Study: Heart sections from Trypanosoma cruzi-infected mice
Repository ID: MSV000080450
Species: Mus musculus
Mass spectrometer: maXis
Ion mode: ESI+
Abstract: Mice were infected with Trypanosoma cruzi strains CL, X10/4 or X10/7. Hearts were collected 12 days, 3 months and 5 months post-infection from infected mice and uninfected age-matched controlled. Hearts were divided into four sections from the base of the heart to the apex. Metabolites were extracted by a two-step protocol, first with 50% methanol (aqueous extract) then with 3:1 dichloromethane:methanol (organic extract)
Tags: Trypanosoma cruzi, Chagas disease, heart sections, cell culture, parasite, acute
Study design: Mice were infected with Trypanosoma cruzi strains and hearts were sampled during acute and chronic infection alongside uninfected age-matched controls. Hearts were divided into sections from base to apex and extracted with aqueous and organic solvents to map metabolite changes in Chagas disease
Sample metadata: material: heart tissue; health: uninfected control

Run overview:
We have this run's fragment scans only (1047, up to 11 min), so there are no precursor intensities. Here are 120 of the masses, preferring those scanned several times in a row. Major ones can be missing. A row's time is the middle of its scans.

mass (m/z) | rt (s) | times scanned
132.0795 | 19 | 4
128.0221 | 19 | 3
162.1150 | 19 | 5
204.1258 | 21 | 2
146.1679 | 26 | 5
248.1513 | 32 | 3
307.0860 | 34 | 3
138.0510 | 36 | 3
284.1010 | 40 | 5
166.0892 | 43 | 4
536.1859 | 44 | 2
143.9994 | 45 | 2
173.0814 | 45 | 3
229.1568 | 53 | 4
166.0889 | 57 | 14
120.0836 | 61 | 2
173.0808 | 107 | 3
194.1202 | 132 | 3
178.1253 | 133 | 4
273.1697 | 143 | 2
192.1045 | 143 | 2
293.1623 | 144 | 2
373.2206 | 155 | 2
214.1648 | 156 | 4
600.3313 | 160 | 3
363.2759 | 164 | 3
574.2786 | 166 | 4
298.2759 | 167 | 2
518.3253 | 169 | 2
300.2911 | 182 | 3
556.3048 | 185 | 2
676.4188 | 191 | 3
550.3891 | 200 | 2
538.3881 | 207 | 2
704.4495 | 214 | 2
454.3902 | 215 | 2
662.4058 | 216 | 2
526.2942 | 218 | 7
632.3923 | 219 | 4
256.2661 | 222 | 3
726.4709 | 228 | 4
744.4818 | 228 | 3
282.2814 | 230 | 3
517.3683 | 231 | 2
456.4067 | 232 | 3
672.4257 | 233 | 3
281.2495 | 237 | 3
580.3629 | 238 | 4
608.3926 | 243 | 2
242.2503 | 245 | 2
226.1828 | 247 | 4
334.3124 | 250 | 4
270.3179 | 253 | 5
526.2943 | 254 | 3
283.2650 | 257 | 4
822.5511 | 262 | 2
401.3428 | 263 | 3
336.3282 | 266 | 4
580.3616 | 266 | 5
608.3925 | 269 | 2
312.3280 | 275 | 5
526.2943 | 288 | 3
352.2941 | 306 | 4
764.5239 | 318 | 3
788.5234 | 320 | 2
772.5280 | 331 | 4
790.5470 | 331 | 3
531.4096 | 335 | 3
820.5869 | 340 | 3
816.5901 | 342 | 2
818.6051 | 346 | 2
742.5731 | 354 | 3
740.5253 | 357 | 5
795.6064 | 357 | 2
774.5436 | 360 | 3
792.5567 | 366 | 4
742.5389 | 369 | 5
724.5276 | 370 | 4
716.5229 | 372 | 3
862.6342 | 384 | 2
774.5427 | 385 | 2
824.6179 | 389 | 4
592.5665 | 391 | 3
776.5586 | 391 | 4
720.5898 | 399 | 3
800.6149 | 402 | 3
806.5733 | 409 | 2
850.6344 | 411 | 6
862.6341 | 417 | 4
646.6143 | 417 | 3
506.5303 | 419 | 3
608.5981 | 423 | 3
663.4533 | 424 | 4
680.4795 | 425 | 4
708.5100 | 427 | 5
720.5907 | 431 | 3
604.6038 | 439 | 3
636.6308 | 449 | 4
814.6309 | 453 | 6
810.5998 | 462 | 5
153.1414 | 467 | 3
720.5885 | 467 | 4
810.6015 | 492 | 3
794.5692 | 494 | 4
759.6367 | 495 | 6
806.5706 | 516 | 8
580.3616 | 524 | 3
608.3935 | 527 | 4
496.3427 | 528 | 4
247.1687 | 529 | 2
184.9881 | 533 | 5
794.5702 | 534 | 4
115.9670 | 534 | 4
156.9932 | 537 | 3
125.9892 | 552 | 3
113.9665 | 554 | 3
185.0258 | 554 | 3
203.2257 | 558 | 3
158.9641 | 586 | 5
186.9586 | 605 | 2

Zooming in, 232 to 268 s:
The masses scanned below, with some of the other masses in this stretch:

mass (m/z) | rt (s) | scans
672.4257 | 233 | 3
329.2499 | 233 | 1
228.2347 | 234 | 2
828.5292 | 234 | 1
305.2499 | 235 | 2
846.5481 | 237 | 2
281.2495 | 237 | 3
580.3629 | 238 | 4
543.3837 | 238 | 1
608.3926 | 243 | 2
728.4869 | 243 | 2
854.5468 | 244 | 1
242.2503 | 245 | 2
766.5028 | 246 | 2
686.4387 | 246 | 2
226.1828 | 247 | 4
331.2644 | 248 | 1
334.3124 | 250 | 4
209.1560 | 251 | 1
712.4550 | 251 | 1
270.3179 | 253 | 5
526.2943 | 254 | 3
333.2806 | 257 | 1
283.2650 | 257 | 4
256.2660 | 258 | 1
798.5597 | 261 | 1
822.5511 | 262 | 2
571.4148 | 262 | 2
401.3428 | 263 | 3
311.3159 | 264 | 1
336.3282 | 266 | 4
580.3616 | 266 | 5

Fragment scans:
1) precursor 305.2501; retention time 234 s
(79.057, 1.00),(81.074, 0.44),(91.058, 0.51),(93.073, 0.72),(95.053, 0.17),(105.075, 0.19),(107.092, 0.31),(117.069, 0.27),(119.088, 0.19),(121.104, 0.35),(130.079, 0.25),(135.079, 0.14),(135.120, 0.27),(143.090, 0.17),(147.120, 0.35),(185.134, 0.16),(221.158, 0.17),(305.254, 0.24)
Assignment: The ion is C20H33O2+. A better scan would help confirm this. Much of the strong signal is not assigned to this ion.

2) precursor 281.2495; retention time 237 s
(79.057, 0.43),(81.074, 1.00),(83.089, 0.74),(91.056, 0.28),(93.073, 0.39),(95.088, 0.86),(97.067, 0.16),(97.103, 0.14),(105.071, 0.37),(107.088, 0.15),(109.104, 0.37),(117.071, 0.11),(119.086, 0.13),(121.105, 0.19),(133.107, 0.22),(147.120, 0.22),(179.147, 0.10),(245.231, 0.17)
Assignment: Ion formula probably C18H33O2+. Much of the strong signal is not assigned to this ion.

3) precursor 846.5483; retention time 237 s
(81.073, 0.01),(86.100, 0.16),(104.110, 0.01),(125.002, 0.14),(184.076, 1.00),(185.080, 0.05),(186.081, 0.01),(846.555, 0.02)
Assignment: Tentatively the lipid PC 36:4;O4 (C44H80NO12P, [M+H]+). Estimated probability 0.51.

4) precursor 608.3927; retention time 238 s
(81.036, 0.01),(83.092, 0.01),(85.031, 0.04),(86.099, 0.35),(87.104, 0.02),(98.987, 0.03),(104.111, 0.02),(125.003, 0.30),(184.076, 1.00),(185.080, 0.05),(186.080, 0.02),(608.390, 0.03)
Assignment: Tentatively the lipid PC 22:1;O (C30H58NO9P, [M+H]+). Estimated probability 0.65.

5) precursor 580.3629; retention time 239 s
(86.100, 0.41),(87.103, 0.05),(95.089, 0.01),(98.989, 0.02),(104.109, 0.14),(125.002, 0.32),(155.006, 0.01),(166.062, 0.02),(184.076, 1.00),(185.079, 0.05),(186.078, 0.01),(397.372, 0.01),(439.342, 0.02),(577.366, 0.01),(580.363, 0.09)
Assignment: Ion C28H55NO9P+, likely [M+H]+ of C28H54NO9P; structure open. Estimated probability 0.78. Likely class: Glycerophospholipids. A better scan would help confirm this.

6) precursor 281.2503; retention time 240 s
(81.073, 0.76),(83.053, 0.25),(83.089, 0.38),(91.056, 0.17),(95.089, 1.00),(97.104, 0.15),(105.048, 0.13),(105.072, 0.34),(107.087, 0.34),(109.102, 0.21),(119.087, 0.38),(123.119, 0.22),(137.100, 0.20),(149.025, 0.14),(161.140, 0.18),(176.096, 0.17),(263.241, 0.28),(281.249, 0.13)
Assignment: Precursor loses H2O to 263.241. Low-mass fragments fit 109.102 C8H13+.

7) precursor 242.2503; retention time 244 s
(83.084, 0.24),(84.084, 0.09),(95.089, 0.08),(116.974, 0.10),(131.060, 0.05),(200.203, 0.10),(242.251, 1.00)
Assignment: Precursor loses C3H6 to 200.203.

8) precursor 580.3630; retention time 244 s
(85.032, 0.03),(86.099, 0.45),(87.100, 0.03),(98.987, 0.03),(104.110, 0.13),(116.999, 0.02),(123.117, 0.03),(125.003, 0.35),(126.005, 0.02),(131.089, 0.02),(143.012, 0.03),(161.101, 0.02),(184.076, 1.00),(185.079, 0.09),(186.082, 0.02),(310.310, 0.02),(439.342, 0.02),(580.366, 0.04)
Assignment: Ion C28H55NO9P+, likely [M+H]+ of C28H54NO9P; structure open. Estimated probability 0.79. Likely class: Glycerophospholipids. A better scan would help confirm this.

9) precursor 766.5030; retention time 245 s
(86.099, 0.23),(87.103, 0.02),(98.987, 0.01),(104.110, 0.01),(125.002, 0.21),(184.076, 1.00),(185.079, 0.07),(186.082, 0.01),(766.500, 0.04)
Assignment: Tentatively the lipid PC 34:6;O (C42H72NO9P, [M+H]+). Estimated probability 0.67.

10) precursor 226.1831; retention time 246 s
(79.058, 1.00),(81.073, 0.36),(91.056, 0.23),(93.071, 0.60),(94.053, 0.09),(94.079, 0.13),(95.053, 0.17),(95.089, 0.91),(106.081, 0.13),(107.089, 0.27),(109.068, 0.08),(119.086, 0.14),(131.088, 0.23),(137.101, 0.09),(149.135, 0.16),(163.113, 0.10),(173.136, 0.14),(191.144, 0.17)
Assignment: Low-mass fragments fit 93.071 C7H9+.

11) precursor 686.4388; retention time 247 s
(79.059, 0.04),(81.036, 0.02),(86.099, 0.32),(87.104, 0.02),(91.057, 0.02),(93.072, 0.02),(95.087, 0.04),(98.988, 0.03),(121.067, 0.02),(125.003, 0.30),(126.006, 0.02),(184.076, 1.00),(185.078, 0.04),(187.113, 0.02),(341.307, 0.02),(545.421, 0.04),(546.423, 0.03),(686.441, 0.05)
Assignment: Ion formula probably C36H65NO9P+. Estimated probability 0.63. Likely class: Glycerophospholipids.
Annotated peaks: 686.441 C36H65NO9P+ (precursor) | 545.421 C34H57O5+

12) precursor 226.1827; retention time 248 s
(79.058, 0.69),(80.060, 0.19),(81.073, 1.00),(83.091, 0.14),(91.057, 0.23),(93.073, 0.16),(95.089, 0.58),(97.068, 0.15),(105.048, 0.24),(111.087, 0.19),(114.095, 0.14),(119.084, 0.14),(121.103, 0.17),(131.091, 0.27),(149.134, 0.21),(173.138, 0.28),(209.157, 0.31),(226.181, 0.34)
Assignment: Precursor loses NH3 to 209.157.

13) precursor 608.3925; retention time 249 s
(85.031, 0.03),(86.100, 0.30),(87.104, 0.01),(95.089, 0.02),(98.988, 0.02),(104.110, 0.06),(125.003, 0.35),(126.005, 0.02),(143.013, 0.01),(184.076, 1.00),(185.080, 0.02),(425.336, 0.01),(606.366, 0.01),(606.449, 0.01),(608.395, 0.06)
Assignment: Tentatively the lipid PC 22:1;O (C30H58NO9P, [M+H]+). Estimated probability 0.64.

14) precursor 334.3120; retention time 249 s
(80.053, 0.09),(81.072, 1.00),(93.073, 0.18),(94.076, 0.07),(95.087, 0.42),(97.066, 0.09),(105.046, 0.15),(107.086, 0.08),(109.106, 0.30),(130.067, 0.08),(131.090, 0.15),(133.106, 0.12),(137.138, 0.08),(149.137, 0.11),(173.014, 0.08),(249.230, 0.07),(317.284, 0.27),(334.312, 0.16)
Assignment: Ion formula probably C22H40NO+. Much of the strong signal is not assigned to this ion.

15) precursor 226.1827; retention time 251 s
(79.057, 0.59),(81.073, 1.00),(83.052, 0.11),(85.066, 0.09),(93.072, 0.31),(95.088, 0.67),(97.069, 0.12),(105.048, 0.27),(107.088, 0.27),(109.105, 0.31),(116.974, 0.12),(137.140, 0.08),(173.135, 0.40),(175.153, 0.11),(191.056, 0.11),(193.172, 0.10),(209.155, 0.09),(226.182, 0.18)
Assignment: Low-mass fragments fit 85.066 C5H9O+.

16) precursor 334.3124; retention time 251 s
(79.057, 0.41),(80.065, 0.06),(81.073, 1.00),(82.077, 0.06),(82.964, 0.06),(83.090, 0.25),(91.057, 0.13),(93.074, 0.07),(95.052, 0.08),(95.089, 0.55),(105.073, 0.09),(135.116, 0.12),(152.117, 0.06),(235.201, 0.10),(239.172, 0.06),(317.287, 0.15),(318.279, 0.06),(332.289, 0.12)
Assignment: The ion is C22H40NO+. A better scan would help confirm this. Much of the strong signal is not assigned to this ion.

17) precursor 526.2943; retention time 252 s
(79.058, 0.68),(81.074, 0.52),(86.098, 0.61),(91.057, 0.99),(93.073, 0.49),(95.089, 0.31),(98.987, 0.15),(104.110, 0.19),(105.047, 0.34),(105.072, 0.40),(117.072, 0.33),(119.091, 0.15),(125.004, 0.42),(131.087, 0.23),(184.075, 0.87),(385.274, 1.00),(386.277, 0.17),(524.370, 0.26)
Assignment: The ion is C27H45NO7P+. A better scan would help confirm this. Much of the strong signal is not assigned to this ion.

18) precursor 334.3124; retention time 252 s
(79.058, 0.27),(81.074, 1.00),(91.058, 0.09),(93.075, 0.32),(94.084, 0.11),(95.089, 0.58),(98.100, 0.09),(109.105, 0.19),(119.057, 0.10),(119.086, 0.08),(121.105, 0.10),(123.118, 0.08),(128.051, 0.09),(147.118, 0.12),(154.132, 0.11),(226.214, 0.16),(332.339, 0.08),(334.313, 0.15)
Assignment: Ion formula probably C22H40NO+. A better scan would help confirm this. Much of the strong signal is not assigned to this ion.

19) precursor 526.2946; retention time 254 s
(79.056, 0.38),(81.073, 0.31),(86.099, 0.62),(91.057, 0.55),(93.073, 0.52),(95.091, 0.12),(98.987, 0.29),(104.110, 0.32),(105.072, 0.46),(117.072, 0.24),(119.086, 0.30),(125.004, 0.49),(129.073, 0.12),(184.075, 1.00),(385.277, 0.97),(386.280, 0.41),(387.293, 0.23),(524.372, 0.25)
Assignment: The ion is C27H45NO7P+. Estimated probability 0.97. Likely class: Glycerophospholipids. A better scan would help confirm this.
Annotated peaks: 385.277 C25H37O3+ | 119.086 C9H11+

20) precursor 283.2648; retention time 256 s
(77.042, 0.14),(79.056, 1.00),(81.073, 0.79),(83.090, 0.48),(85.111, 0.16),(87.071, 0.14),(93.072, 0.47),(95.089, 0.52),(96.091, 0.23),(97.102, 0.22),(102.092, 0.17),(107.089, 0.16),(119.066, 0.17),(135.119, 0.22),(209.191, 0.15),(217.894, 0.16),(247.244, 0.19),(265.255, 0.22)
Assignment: Ion formula probably C18H35O2+. Much of the strong signal is not assigned to this ion.

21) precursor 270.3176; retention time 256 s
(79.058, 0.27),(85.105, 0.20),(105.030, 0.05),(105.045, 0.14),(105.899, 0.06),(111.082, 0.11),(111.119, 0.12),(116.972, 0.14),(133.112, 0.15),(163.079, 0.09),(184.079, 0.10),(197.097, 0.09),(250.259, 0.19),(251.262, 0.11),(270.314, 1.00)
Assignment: Ion formula probably C18H40N+. A better scan would help confirm this. Much of the strong signal is not assigned to this ion.

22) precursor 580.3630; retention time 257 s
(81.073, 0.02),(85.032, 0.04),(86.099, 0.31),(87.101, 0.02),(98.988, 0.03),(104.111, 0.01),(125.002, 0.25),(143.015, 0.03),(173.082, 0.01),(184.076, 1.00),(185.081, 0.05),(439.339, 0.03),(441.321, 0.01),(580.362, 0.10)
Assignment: Ion C28H55NO9P+, likely [M+H]+ of C28H54NO9P; structure open. Estimated probability 0.93. Likely class: Glycerophospholipids.

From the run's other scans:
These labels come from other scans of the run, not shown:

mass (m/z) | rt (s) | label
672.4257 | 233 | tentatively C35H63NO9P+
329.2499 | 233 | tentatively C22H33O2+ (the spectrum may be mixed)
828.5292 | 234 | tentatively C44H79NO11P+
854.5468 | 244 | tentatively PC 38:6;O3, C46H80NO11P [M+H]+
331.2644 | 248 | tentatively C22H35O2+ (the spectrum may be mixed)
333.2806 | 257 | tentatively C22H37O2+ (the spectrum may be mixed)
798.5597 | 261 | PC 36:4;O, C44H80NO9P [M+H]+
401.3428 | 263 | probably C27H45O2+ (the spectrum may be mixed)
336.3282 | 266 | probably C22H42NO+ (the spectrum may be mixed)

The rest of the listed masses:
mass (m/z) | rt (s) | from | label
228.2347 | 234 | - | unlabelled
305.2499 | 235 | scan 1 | probably C20H33O2+ (the spectrum may be mixed)
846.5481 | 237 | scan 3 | tentatively PC 36:4;O4, C44H80NO12P [M+H]+
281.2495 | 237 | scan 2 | tentatively C18H33O2+ (the spectrum may be mixed)
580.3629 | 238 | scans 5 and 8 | probably C28H54NO9P [M+H]+
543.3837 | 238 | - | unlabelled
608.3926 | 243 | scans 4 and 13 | tentatively PC 22:1;O, C30H58NO9P [M+H]+
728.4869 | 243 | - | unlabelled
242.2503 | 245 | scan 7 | unlabelled
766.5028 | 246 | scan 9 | tentatively PC 34:6;O, C42H72NO9P [M+H]+
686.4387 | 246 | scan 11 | tentatively C36H65NO9P+
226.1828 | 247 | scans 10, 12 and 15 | unlabelled
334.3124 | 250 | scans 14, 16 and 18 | tentatively C22H40NO+ (the spectrum may be mixed)
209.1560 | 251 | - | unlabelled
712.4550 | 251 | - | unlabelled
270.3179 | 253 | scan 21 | tentatively C18H40N+ (the spectrum may be mixed)
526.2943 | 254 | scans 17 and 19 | probably C27H45NO7P+ (the spectrum may be mixed)
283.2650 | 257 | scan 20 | tentatively C18H35O2+ (the spectrum may be mixed)
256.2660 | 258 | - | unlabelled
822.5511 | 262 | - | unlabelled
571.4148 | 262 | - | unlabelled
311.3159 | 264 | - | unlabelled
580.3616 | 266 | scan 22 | probably C28H54NO9P [M+H]+